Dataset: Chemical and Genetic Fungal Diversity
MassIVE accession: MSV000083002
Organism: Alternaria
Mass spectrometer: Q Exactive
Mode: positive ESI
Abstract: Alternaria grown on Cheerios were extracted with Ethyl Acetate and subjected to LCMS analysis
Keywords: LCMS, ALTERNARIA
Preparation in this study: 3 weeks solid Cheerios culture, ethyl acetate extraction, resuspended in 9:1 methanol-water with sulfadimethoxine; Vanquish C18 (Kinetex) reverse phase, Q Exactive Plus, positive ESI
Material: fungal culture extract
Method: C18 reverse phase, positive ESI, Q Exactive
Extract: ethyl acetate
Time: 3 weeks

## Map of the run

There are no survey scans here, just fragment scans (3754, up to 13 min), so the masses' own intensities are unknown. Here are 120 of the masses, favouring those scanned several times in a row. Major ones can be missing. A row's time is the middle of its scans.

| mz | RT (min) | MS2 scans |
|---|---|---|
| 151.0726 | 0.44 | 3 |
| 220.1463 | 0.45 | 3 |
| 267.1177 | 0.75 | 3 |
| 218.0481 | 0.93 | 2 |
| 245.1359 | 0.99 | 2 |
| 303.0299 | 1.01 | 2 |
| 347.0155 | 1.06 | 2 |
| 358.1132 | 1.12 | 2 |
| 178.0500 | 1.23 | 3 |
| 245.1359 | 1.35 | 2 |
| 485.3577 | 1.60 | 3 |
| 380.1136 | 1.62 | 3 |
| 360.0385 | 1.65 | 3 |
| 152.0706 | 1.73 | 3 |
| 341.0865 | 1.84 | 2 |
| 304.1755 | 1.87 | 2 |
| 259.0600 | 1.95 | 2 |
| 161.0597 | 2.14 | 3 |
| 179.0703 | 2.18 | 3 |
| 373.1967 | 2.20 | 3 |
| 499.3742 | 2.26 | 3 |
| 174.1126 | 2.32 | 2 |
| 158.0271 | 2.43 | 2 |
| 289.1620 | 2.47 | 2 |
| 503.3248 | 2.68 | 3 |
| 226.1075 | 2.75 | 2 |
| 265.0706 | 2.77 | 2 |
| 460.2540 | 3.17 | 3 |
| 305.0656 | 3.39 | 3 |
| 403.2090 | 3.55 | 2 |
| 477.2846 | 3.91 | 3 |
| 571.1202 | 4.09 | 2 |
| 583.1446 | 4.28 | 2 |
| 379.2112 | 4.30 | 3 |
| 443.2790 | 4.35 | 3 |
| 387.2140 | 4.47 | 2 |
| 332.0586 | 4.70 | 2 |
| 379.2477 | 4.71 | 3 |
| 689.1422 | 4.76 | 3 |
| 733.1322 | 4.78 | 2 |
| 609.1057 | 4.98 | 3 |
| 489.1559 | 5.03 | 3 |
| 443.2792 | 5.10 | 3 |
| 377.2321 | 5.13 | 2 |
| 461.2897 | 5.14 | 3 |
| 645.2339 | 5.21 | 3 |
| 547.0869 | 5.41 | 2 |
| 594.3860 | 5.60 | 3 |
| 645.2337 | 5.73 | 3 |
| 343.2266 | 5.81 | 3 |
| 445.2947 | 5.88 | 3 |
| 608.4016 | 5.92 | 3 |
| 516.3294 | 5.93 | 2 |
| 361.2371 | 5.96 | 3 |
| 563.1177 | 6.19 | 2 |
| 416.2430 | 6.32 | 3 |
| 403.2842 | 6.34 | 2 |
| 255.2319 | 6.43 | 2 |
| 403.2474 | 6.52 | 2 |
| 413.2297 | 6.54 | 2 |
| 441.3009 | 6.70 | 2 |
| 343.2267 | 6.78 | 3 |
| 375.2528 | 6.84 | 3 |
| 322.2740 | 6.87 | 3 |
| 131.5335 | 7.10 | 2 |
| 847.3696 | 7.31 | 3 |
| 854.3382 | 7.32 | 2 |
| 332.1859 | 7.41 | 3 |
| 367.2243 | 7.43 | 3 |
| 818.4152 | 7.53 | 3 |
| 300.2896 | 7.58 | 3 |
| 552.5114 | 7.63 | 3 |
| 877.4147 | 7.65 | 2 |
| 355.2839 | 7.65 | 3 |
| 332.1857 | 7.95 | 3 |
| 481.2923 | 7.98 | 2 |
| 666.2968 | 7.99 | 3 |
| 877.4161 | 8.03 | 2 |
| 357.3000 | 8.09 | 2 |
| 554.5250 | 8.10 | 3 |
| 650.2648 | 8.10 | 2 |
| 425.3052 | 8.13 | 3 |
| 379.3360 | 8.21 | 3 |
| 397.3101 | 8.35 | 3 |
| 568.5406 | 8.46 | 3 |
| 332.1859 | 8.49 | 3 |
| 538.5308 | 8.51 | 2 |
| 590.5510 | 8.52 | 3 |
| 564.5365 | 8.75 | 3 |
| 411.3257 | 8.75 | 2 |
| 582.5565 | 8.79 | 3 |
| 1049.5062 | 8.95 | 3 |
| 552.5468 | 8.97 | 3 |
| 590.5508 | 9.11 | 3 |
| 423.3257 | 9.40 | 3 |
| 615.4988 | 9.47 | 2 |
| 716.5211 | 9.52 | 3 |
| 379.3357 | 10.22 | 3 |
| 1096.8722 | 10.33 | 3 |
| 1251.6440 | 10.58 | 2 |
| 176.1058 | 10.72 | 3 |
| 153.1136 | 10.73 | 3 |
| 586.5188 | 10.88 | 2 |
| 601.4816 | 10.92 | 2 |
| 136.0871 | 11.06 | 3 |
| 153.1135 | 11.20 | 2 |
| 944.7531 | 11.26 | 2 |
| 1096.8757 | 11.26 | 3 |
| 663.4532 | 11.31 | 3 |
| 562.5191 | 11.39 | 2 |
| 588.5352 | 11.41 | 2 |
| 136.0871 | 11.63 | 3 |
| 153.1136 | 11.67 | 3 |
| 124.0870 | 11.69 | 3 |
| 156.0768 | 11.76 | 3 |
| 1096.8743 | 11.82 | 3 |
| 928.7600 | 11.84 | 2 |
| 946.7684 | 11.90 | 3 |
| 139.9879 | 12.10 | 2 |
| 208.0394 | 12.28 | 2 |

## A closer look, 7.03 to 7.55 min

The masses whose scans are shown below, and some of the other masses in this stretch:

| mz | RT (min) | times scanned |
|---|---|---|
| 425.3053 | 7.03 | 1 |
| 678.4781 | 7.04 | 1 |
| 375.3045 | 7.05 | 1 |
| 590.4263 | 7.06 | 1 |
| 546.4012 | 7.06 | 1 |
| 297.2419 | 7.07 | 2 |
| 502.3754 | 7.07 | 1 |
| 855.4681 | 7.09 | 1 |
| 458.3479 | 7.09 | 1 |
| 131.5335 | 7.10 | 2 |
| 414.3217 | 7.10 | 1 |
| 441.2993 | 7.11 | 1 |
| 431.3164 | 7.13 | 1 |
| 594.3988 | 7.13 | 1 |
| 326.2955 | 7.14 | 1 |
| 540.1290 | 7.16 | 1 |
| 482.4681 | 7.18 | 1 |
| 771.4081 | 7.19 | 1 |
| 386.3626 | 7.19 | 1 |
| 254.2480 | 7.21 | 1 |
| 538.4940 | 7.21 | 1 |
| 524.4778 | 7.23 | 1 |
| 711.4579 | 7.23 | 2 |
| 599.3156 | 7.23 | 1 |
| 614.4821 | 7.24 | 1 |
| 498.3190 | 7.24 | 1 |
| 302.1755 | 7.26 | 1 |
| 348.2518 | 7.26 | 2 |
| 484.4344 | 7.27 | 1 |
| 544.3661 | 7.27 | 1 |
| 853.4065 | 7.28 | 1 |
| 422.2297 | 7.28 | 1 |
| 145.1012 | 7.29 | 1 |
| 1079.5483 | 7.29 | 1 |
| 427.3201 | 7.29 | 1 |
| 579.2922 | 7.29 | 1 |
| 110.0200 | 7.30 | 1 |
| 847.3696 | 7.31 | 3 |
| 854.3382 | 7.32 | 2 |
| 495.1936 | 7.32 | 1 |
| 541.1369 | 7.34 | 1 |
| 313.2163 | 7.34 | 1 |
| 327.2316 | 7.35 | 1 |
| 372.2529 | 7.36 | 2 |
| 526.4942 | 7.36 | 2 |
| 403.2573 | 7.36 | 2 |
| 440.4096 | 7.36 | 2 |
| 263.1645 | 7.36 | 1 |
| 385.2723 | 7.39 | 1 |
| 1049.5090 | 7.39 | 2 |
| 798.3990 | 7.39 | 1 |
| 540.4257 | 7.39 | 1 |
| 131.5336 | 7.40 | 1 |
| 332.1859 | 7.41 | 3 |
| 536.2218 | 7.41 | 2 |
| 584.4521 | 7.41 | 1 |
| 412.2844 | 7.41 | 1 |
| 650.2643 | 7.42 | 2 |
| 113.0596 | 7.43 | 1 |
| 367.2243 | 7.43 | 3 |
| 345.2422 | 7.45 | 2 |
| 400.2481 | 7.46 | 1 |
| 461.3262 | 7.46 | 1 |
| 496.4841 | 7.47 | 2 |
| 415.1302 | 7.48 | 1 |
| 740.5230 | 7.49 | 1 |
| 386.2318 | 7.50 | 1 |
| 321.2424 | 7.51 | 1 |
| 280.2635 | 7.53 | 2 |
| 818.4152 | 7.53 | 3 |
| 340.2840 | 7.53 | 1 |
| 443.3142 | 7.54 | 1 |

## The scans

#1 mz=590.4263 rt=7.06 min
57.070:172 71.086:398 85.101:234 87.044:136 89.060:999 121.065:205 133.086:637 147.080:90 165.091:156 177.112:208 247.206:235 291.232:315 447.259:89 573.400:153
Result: [M+NH4]+ of C31H56O9; a weak lead is CCCCCCCCCc1ccc(OCCOCCOCCOCCOCCOCCOCCOCCO)cc1 or something close to it. Class: Phenol ethers.
Peaks:
  m/z 57.070 C4H9+
  m/z 71.086 C5H11+
  m/z 85.101 C6H13+
  m/z 87.044 C4H7O2+
  m/z 121.065 C8H9O+
  m/z 147.080 C10H11O+
  m/z 165.091 C10H13O2+
  m/z 247.206 C17H27O+
  m/z 291.232 C19H31O2+
  m/z 447.259 C22H39O9+
  m/z 573.400 C31H57O9+ (loss of NH3)
Structure candidates for C31H56O9 [M+NH4]+, most likely first:
  CCCCCCCCCc1ccc(OCCOCCOCCOCCOCCOCCOCCOCCO)cc1, p=0.30
  CCCCCCC(C)(C)c1ccc(OCCOCCOCCOCCOCCOCCOCCOCCO)cc1, p=0.20
  something else, p=0.50

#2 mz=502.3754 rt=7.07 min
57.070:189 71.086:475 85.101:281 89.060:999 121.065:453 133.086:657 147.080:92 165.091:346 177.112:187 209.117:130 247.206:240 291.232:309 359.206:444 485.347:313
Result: C27H52NO7+; most likely C27H48O7 as [M+NH4]+. No structure assigned. Class: Benzene and substituted derivatives.
Peaks:
  m/z 57.070 C4H9+
  m/z 71.086 C5H11+
  m/z 85.101 C6H13+
  m/z 121.065 C8H9O+
  m/z 147.080 C10H11O+
  m/z 165.091 C10H13O2+
  m/z 209.117 C12H17O3+
  m/z 247.206 C17H27O+
  m/z 359.206 C18H31O7+
  m/z 485.347 C27H49O7+ (loss of NH3)
Structure candidates for C27H48O7 [M+NH4]+, most likely first:
  CCCCCCC(C)(C)c1ccc(OCCOCCOCCOCCOCCOCCO)cc1, p=0.21
  CCCCCCCCCc1ccc(OCCOCCOCCOCCOCCOCCO)cc1, p=0.14
  something else, p=0.65

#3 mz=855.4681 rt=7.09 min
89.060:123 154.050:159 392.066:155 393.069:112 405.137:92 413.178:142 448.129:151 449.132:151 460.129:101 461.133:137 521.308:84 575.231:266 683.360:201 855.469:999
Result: Best ion formula, uncertain: C42H72NaO16+. A better scan would help confirm this.
Peaks:
  m/z 89.060 C4H9O2+
  m/z 405.137 C15H26NaO11+
  m/z 413.178 C18H30NaO9+
  m/z 521.308 C27H46NaO8+
  m/z 575.231 C24H40NaO14+
  m/z 683.360 C33H56NaO13+
  m/z 855.469 C42H72NaO16+ (precursor)

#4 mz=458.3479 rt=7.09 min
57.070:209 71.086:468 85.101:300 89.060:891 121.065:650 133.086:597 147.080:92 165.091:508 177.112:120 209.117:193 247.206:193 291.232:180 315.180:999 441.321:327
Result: C25H48NO6+; most likely C25H44O6 as [M+NH4]+. No structure assigned. Class: Benzene and substituted derivatives.
Peaks:
  m/z 57.070 C4H9+
  m/z 71.086 C5H11+
  m/z 85.101 C6H13+
  m/z 121.065 C8H9O+
  m/z 147.080 C10H11O+
  m/z 165.091 C10H13O2+
  m/z 209.117 C12H17O3+
  m/z 247.206 C17H27O+
  m/z 315.180 C16H27O6+
  m/z 441.321 C25H45O6+ (loss of NH3)
Structure candidates for C25H44O6 [M+NH4]+, most likely first:
  CCCCCCC(C)(C)c1ccc(OCCOCCOCCOCCOCCO)cc1, p=0.28
  CCCCCCCCCc1ccc(OCCOCCOCCOCCOCCO)cc1, p=0.14
  something else, p=0.58

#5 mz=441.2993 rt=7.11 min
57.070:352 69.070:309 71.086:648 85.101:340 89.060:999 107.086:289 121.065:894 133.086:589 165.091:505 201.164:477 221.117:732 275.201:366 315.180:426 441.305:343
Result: Composition C28H41O4+; not identified further. A better scan would help confirm this.
Peaks:
  m/z 57.070 C4H9+
  m/z 69.070 C5H9+
  m/z 71.086 C5H11+
  m/z 85.101 C6H13+
  m/z 107.086 C8H11+
  m/z 121.065 C8H9O+
  m/z 165.091 C10H13O2+
  m/z 201.164 C15H21+
  m/z 221.117 C13H17O3+
  m/z 275.201 C18H27O2+

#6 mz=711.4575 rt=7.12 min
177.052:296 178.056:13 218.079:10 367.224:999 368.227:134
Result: Best ion formula, uncertain: C44H64NaO6+. Class: Prenol lipids.
Peaks:
  m/z 177.052 C8H10NaO3+
  m/z 367.224 C22H32NaO3+

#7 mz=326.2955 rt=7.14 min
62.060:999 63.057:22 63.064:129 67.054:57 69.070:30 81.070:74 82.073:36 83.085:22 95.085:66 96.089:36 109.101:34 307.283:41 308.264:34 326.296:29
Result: By mass alone: 95.085 C7H11+, 81.070 C6H9+, 67.054 C5H7+, 62.060 C2H8NO+. Formula: undetermined. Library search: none.

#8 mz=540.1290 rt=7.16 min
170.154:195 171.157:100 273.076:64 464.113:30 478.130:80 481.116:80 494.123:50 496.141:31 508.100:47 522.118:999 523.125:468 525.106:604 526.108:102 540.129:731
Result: [M+H]+ of C30H21NO9; a weak lead is Fredericamycin A, CC=CC=Cc1cc2cc3c(c(O)c2c(=O)[nH]1)C1(CC3)C(O)=c2c(=O)c3c(=O)cc(OC)c(=O)c=3c(=O)c2=C1O or something close to it.
Peaks:
  m/z 273.076 C15H13O5+
  m/z 478.130 C29H20NO6+ (loss of CH2O3)
  m/z 494.123 C29H20NO7+ (loss of CH2O2)
  m/z 522.118 C30H20NO8+ (loss of H2O)
  m/z 525.106 C29H19NO9+•
  m/z 540.129 C30H22NO9+ (precursor)
Structure candidates for C30H21NO9 [M+H]+, most likely first:
  Fredericamycin A, CC=CC=Cc1cc2cc3c(c(O)c2c(=O)[nH]1)C1(CC3)C(O)=c2c(=O)c3c(=O)cc(OC)c(=O)c=3c(=O)c2=C1O, p=0.28
  CC=CC=Cc1cc2cc3c(c(O)c2c(=O)[nH]1)CC1(C3)C(O)=c2c(=O)c3c(=O)cc(OC)c(=O)c=3c(=O)c2=C1O, p=0.06
  something else, p=0.66

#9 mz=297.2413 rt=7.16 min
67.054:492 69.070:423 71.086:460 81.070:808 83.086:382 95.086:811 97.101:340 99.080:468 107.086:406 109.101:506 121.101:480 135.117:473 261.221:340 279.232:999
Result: A weak lead: FA 18:1;O2, C18H34O4, [M+H-H2O]+.
Peaks:
  m/z 67.054 C5H7+
  m/z 69.070 C5H9+
  m/z 71.086 C5H11+
  m/z 81.070 C6H9+
  m/z 83.086 C6H11+
  m/z 95.086 C7H11+
  m/z 97.101 C7H13+
  m/z 99.080 C6H11O+
  m/z 107.086 C8H11+
  m/z 109.101 C8H13+
  m/z 121.101 C9H13+
  m/z 135.117 C10H15+
  m/z 261.221 C18H29O+ (loss of 2 H2O)
  m/z 279.232 C18H31O2+ (loss of H2O)

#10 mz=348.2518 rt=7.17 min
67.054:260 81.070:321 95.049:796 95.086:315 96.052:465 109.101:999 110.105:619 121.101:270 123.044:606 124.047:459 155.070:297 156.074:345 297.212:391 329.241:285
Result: By mass alone: 155.070 C8H11O3+, 123.044 C7H7O2+, 121.101 C9H13+, 109.101 C8H13+, 95.086 C7H11+, 95.049 C6H7O+, 81.070 C6H9+, 67.054 C5H7+. Formula: undetermined. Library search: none.

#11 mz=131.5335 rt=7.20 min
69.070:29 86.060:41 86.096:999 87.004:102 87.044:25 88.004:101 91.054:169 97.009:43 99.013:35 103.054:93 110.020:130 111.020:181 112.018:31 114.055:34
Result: Formula: undetermined. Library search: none.

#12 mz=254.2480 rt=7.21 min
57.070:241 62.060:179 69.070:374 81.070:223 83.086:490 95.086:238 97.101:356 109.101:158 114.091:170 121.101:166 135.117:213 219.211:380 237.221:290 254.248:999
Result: C16H32NO+; most likely C16H31NO as [M+H]+. No structure assigned.
Peaks:
  m/z 57.070 C4H9+
  m/z 62.060 C2H8NO+
  m/z 69.070 C5H9+
  m/z 81.070 C6H9+
  m/z 83.086 C6H11+
  m/z 95.086 C7H11+
  m/z 97.101 C7H13+
  m/z 109.101 C8H13+
  m/z 114.091 C6H12NO+
  m/z 121.101 C9H13+
  m/z 135.117 C10H15+
  m/z 219.211 C16H27+ (loss of H2O + NH3)
  m/z 237.221 C16H29O+ (loss of NH3)
  m/z 254.248 C16H32NO+ (precursor)

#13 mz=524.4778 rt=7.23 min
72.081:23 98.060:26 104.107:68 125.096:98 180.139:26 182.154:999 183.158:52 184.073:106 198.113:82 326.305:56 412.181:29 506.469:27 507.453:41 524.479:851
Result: Best ion formula, uncertain: C31H62N3O3+.
Peaks:
  m/z 104.107 C5H14NO+
  m/z 125.096 C8H13O+
  m/z 182.154 C11H20NO+
  m/z 198.113 C10H16NO3+
  m/z 326.305 C20H40NO2+
  m/z 507.453 C31H59N2O3+ (loss of NH3)
  m/z 524.479 C31H62N3O3+ (precursor)

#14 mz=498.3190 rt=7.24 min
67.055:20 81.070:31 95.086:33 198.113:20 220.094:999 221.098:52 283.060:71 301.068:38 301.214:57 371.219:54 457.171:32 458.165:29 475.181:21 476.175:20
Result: Best ion formula, uncertain: C28H45NNaO5+. This ion alone may not settle the call.
Peaks:
  m/z 220.094 C10H15NNaO3+
  m/z 301.214 C18H30NaO2+
  m/z 371.219 C21H32NaO4+

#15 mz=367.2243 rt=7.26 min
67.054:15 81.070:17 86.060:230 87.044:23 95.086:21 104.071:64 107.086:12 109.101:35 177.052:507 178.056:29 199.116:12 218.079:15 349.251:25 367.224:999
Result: C22H32NaO3+; most likely C22H32O3 as [M+Na]+. No structure assigned. A better scan would help confirm this.
Peaks:
  m/z 87.044 C4H7O2+
  m/z 95.086 C7H11+
  m/z 109.101 C8H13+
  m/z 177.052 C8H10NaO3+
  m/z 367.224 C22H32NaO3+ (precursor)

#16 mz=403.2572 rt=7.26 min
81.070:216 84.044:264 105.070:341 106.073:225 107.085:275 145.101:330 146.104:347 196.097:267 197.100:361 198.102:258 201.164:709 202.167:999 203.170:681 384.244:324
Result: By mass alone: 145.101 C11H13+, 107.085 C8H11+, 105.070 C8H9+, 84.044 C4H6NO+, 81.070 C6H9+. Often a marker: 84.044 (glutamate or glutamine fragment); isomers are possible. Formula: undetermined. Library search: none.

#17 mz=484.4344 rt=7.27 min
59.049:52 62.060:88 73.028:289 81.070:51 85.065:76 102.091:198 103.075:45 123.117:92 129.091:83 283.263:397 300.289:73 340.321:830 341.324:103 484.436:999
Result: Best ion formula, uncertain: C29H58NO4+.
Peaks:
  m/z 59.049 C3H7O+
  m/z 62.060 C2H8NO+
  m/z 73.028 C3H5O2+
  m/z 81.070 C6H9+
  m/z 85.065 C5H9O+
  m/z 102.091 C5H12NO+
  m/z 103.075 C5H11O2+
  m/z 123.117 C9H15+
  m/z 129.091 C7H13O2+
  m/z 283.263 C18H35O2+
  m/z 300.289 C18H38NO2+
  m/z 340.321 C21H42NO2+
  m/z 484.436 C29H58NO4+ (precursor)

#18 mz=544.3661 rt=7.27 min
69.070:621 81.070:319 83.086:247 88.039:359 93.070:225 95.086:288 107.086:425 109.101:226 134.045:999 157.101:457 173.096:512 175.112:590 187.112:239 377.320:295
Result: By mass alone: 157.101 C12H13+, 109.101 C8H13+, 107.086 C8H11+, 95.086 C7H11+, 93.070 C7H9+, 88.039 C3H6NO2+, 83.086 C6H11+, 81.070 C6H9+, 69.070 C5H9+. Candidate ion formulas, none certain: C29H54NO6S+ 0.49. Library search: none.

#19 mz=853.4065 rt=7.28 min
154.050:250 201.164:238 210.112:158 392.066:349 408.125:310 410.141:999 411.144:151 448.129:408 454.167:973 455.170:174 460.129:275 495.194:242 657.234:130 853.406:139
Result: By mass alone: 154.050 C7H8NO3+. Formula: undetermined. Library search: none.

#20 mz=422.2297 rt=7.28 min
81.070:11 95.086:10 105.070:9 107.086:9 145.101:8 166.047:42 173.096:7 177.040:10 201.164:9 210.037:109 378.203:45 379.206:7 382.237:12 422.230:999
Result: Best ion formula, uncertain: C24H33NNaO4+.

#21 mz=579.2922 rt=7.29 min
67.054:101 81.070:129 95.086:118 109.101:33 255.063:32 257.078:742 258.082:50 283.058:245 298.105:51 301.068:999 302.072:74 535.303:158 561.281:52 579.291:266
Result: Best ion formula, uncertain: C32H44NaO8+.
Peaks:
  m/z 67.054 C5H7+
  m/z 81.070 C6H9+
  m/z 95.086 C7H11+
  m/z 257.078 C13H14NaO4+
  m/z 283.058 C14H12NaO5+
  m/z 301.068 C14H14NaO6+
  m/z 535.303 C31H44NaO6+ (loss of CO2)
  m/z 561.281 C32H42NaO7+ (loss of H2O)
  m/z 579.291 C32H44NaO8+ (precursor)

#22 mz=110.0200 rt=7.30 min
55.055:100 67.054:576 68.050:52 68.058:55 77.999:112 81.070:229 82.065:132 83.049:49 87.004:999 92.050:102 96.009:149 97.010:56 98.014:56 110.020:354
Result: Reads as inorganic or metal-containing ion. A better scan would help confirm this.

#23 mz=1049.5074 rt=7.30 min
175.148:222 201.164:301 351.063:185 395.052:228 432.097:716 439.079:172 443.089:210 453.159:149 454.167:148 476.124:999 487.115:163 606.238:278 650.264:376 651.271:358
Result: Formula: undetermined. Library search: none.

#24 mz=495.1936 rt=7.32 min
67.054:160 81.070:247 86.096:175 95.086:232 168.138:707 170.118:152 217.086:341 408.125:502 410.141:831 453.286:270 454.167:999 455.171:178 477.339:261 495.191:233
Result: By mass alone: 170.118 C9H16NO2+, 168.138 C10H18NO+, 95.086 C7H11+, 86.096 C5H12N+, 81.070 C6H9+, 67.054 C5H7+. Often a marker: 86.096 (leucine or isoleucine immonium); isomers are possible. Formula: undetermined. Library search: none.

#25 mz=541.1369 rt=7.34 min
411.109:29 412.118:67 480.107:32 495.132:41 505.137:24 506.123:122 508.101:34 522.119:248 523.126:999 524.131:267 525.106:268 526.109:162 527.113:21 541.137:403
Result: Losses from the precursor: H2O to 523.126. Candidate ion formulas, none certain: C24H29O12S+ 0.46; C31H22N2NaO6+ 0.31; C27H26ClN2O8+ 0.18. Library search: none.

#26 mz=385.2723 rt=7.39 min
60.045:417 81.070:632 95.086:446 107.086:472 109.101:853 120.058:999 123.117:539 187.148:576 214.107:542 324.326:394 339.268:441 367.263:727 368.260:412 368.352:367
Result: Best ion formula, uncertain: C25H37O3+. A better scan would help confirm this.
Peaks:
  m/z 81.070 C6H9+
  m/z 95.086 C7H11+
  m/z 107.086 C8H11+
  m/z 109.101 C8H13+
  m/z 120.058 C8H8O+•
  m/z 123.117 C9H15+
  m/z 187.148 C14H19+
  m/z 339.268 C24H35O+ (loss of CH2O2)
  m/z 367.263 C25H35O2+ (loss of H2O)

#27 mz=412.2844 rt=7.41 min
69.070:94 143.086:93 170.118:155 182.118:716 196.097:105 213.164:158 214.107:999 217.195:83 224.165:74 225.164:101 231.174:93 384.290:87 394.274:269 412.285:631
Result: Composition C26H38NO3+; not identified further.
Peaks:
  m/z 69.070 C5H9+
  m/z 143.086 C11H11+
  m/z 170.118 C9H16NO2+
  m/z 182.118 C10H16NO2+
  m/z 196.097 C10H14NO3+
  m/z 213.164 C16H21+
  m/z 217.195 C16H25+
  m/z 224.165 C13H22NO2+
  m/z 225.164 C17H21+
  m/z 231.174 C16H23O+
  m/z 384.290 C25H38NO2+ (loss of CO)
  m/z 394.274 C26H36NO2+ (loss of H2O)
  m/z 412.285 C26H38NO3+ (precursor)

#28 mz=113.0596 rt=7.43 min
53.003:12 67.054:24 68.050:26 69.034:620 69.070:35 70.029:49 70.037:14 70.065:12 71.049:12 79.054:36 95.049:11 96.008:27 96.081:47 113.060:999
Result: [M+H-H2O]+ of C6H10O3; best candidate, uncertain: (Hydroxyethyl)methacrylate, C=C(C)C(=O)OCCO.
Peaks:
  m/z 69.034 C4H5O+ (loss of C2H4O)
  m/z 69.070 C5H9+ (loss of CO2)
  m/z 113.060 C6H9O2+ (precursor)
Structure candidates for C6H10O3 [M+H-H2O]+, most likely first:
  (Hydroxyethyl)methacrylate, C=C(C)C(=O)OCCO, p=0.67
  something else, p=0.33

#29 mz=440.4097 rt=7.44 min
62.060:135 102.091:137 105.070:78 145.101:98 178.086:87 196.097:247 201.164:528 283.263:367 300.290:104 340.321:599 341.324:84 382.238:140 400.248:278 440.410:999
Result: Best ion formula, uncertain: C27H54NO3+.
Peaks:
  m/z 62.060 C2H8NO+
  m/z 102.091 C5H12NO+
  m/z 105.070 C8H9+
  m/z 145.101 C11H13+
  m/z 201.164 C15H21+
  m/z 283.263 C18H35O2+
  m/z 300.290 C18H38NO2+
  m/z 340.321 C21H42NO2+
  m/z 440.410 C27H54NO3+ (precursor)
Structure candidates for C27H53NO3 [M+H]+, most likely first:
  CCCCCCCCCCCCCCCC(=O)OCCN1C(C)(C)CC(O)CC1(C)C (in silico), p=0.14
  something else, p=0.86

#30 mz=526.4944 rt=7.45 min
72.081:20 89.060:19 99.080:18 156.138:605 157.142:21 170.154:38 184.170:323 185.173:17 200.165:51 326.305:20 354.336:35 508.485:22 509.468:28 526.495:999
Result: Best ion formula, uncertain: C31H64N3O3+. A better scan would help confirm this.
Peaks:
  m/z 156.138 C9H18NO+
  m/z 170.154 C10H20NO+
  m/z 184.170 C11H22NO+
  m/z 200.165 C11H22NO2+
  m/z 354.336 C22H44NO2+
  m/z 509.468 C31H61N2O3+ (loss of NH3)
  m/z 526.495 C31H64N3O3+ (precursor)

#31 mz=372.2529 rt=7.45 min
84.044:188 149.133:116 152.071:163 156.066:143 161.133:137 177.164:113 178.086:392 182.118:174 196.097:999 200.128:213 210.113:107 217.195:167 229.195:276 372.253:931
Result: C23H34NO3+; most likely C23H33NO3 as [M+H]+. No structure assigned.
Peaks:
  m/z 84.044 C4H6NO+
  m/z 149.133 C11H17+
  m/z 152.071 C8H10NO2+
  m/z 156.066 C7H10NO3+
  m/z 161.133 C12H17+
  m/z 177.164 C13H21+
  m/z 178.086 C10H12NO2+
  m/z 182.118 C10H16NO2+
  m/z 196.097 C10H14NO3+
  m/z 200.128 C10H18NO3+
  m/z 210.113 C11H16NO3+
  m/z 217.195 C16H25+
  m/z 229.195 C17H25+
  m/z 372.253 C23H34NO3+ (precursor)

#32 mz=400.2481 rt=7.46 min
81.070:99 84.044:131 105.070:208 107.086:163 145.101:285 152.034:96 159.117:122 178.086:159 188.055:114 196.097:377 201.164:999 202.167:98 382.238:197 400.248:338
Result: C24H33NO4, [M+H]+: Altersetin or an isomer (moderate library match). CC=CC=CC1C=CC2CC(C)CCC2C1(C)C(O)=C1C(=O)C(C(C)O)N=C1O The spectrum does not separate it from CC=CC=CC1C=CC2CC(C)CCC2C1(C)C(=O)c1c(O)[nH]c(C(C)O)c1O. Compound class: Pyrrolines.
Peaks:
  m/z 81.070 C6H9+
  m/z 84.044 C4H6NO+
  m/z 105.070 C8H9+
  m/z 107.086 C8H11+
  m/z 145.101 C11H13+
  m/z 152.034 C7H6NO3+
  m/z 159.117 C12H15+
  m/z 178.086 C10H12NO2+
  m/z 196.097 C10H14NO3+
  m/z 201.164 C15H21+
  m/z 382.238 C24H32NO3+ (loss of H2O)
  m/z 400.248 C24H34NO4+ (precursor)

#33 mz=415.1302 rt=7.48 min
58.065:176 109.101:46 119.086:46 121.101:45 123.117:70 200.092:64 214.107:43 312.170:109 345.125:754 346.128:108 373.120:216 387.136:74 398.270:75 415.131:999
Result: C23H24ClO5+; most likely C23H23ClO5 as [M+H]+. No structure assigned.
Peaks:
  m/z 109.101 C8H13+
  m/z 119.086 C9H11+
  m/z 121.101 C9H13+
  m/z 123.117 C9H15+
  m/z 345.125 C20H22ClO3+ (loss of C3H2O2)
  m/z 373.120 C21H22ClO4+ (loss of C2H2O)
  m/z 387.136 C22H24ClO4+ (loss of CO)
  m/z 415.131 C23H24ClO5+ (precursor)
Structure candidates for C23H23ClO5 [M+H]+, most likely first:
  CCC(C)C=C(C)C=CC1=CC2=C(Cl)C3=C(C(C)=O)C(=O)OC3(C)C(=O)C2=CO1, p=0.20
  Rubrorotiorin, CCC(C)C=C(C)C=CC1=CC2=C(Cl)C(=O)C3(C)OC(=O)C(C(C)=O)=C3C2=CO1, p=0.19
  something else, p=0.61

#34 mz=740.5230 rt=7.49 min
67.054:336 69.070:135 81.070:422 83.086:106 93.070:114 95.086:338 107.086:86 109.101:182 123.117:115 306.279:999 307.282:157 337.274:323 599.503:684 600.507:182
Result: Level 3: PE 36:4 | C41H74NO8P | [M+H]+.
Peaks:
  m/z 67.054 C5H7+
  m/z 69.070 C5H9+
  m/z 81.070 C6H9+
  m/z 83.086 C6H11+
  m/z 93.070 C7H9+
  m/z 95.086 C7H11+
  m/z 107.086 C8H11+
  m/z 109.101 C8H13+
  m/z 123.117 C9H15+
  m/z 306.279 C20H36NO+
  m/z 337.274 C21H37O3+
  m/z 599.503 C39H67O4+

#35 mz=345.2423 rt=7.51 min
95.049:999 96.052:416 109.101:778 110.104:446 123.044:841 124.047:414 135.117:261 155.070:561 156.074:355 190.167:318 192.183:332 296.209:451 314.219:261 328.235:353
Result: Composition C22H33O3+; not identified further.
Peaks:
  m/z 95.049 C6H7O+
  m/z 109.101 C8H13+
  m/z 123.044 C7H7O2+
  m/z 135.117 C10H15+
  m/z 155.070 C8H11O3+

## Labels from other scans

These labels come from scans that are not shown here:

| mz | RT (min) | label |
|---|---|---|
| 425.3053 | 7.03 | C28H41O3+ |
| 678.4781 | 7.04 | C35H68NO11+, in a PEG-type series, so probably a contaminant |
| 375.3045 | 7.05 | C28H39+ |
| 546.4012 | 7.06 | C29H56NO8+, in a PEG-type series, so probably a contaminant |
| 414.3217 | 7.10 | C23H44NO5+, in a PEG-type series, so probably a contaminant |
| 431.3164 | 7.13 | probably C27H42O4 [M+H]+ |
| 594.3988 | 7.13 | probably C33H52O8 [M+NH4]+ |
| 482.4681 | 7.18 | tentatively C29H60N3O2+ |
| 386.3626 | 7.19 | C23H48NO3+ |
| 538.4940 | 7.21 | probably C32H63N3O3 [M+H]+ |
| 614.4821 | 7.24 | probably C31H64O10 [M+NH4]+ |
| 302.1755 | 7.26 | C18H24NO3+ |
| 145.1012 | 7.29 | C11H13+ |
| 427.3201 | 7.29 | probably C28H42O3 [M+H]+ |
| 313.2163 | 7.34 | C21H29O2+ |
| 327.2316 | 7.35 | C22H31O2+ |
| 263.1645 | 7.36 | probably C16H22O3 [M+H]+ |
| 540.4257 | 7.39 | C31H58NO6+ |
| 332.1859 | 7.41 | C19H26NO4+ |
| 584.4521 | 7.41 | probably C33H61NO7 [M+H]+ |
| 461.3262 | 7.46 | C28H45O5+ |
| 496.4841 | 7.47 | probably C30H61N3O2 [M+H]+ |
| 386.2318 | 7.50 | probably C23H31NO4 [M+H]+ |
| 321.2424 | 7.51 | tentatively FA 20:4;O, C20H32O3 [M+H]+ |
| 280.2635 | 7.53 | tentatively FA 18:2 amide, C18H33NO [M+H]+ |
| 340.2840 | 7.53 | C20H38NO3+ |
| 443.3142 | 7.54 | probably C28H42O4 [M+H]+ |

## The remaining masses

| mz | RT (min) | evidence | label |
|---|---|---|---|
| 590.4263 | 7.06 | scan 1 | tentatively CCCCCCCCCc1ccc(OCCOCCOCCOCCOCCOCCOCCOCCO)cc1 or an isomer, C31H56O9 [M+NH4]+, usually a lab contaminant |
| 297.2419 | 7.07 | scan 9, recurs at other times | tentatively FA 18:1;O2, C18H34O4 [M+H-H2O]+ (perhaps background, or a peak's tail) |
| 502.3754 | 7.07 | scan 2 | probably C27H48O7 [M+NH4]+, in a PEG-type series, so probably a contaminant |
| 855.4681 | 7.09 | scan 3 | tentatively C42H72NaO16+ |
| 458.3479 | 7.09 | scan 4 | probably C25H44O6 [M+NH4]+, in a PEG-type series, so probably a contaminant |
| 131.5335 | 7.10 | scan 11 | not assigned |
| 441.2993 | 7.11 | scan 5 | probably C28H41O4+ |
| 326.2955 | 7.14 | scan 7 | not assigned |
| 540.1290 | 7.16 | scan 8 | tentatively Fredericamycin A or an isomer, C30H21NO9 [M+H]+ |
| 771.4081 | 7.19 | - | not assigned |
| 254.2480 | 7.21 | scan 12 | probably C16H31NO [M+H]+ |
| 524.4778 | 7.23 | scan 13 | tentatively C31H62N3O3+ |
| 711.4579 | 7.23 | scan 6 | tentatively C44H64NaO6+ |
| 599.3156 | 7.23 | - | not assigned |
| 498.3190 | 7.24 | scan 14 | tentatively C28H45NNaO5+ |
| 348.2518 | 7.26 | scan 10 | not assigned |
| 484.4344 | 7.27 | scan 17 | tentatively C29H58NO4+ |
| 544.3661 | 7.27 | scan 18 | not assigned |
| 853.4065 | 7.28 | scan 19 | not assigned |
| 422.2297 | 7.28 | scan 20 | tentatively C24H33NNaO4+ |
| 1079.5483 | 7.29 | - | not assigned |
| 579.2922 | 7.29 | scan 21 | tentatively C32H44NaO8+ |
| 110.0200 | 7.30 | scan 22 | probably an inorganic or metal-containing ion |
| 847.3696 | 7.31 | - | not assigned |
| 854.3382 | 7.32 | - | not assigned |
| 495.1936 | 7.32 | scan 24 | not assigned |
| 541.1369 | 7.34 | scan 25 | not assigned |
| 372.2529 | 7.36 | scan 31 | probably C23H33NO3 [M+H]+ |
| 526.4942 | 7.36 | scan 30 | tentatively C31H64N3O3+ |
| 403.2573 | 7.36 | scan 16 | not assigned |
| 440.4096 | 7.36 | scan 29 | tentatively C27H54NO3+ |
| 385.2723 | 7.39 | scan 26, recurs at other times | tentatively C25H37O3+ (perhaps background, or a peak's tail) |
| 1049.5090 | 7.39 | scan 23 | not assigned |
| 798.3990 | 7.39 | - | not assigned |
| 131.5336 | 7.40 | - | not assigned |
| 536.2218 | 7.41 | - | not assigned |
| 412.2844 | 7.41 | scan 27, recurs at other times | C26H38NO3+ (perhaps background, or a peak's tail) |
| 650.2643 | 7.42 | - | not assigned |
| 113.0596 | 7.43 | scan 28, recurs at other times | tentatively (Hydroxyethyl)methacrylate, C6H10O3 [M+H-H2O]+, usually a lab contaminant (perhaps background, or a peak's tail) |
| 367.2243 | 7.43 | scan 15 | probably C22H32O3 [M+Na]+ |
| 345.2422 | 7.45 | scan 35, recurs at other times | C22H33O3+ (perhaps background, or a peak's tail) |
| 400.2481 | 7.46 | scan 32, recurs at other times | tentatively Altersetin or an isomer, C24H33NO4 [M+H]+ (perhaps background, or a peak's tail) |
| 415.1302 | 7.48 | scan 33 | probably C23H23ClO5 [M+H]+ |
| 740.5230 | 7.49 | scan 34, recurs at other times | PE 36:4, C41H74NO8P [M+H]+ (perhaps background, or a peak's tail) |
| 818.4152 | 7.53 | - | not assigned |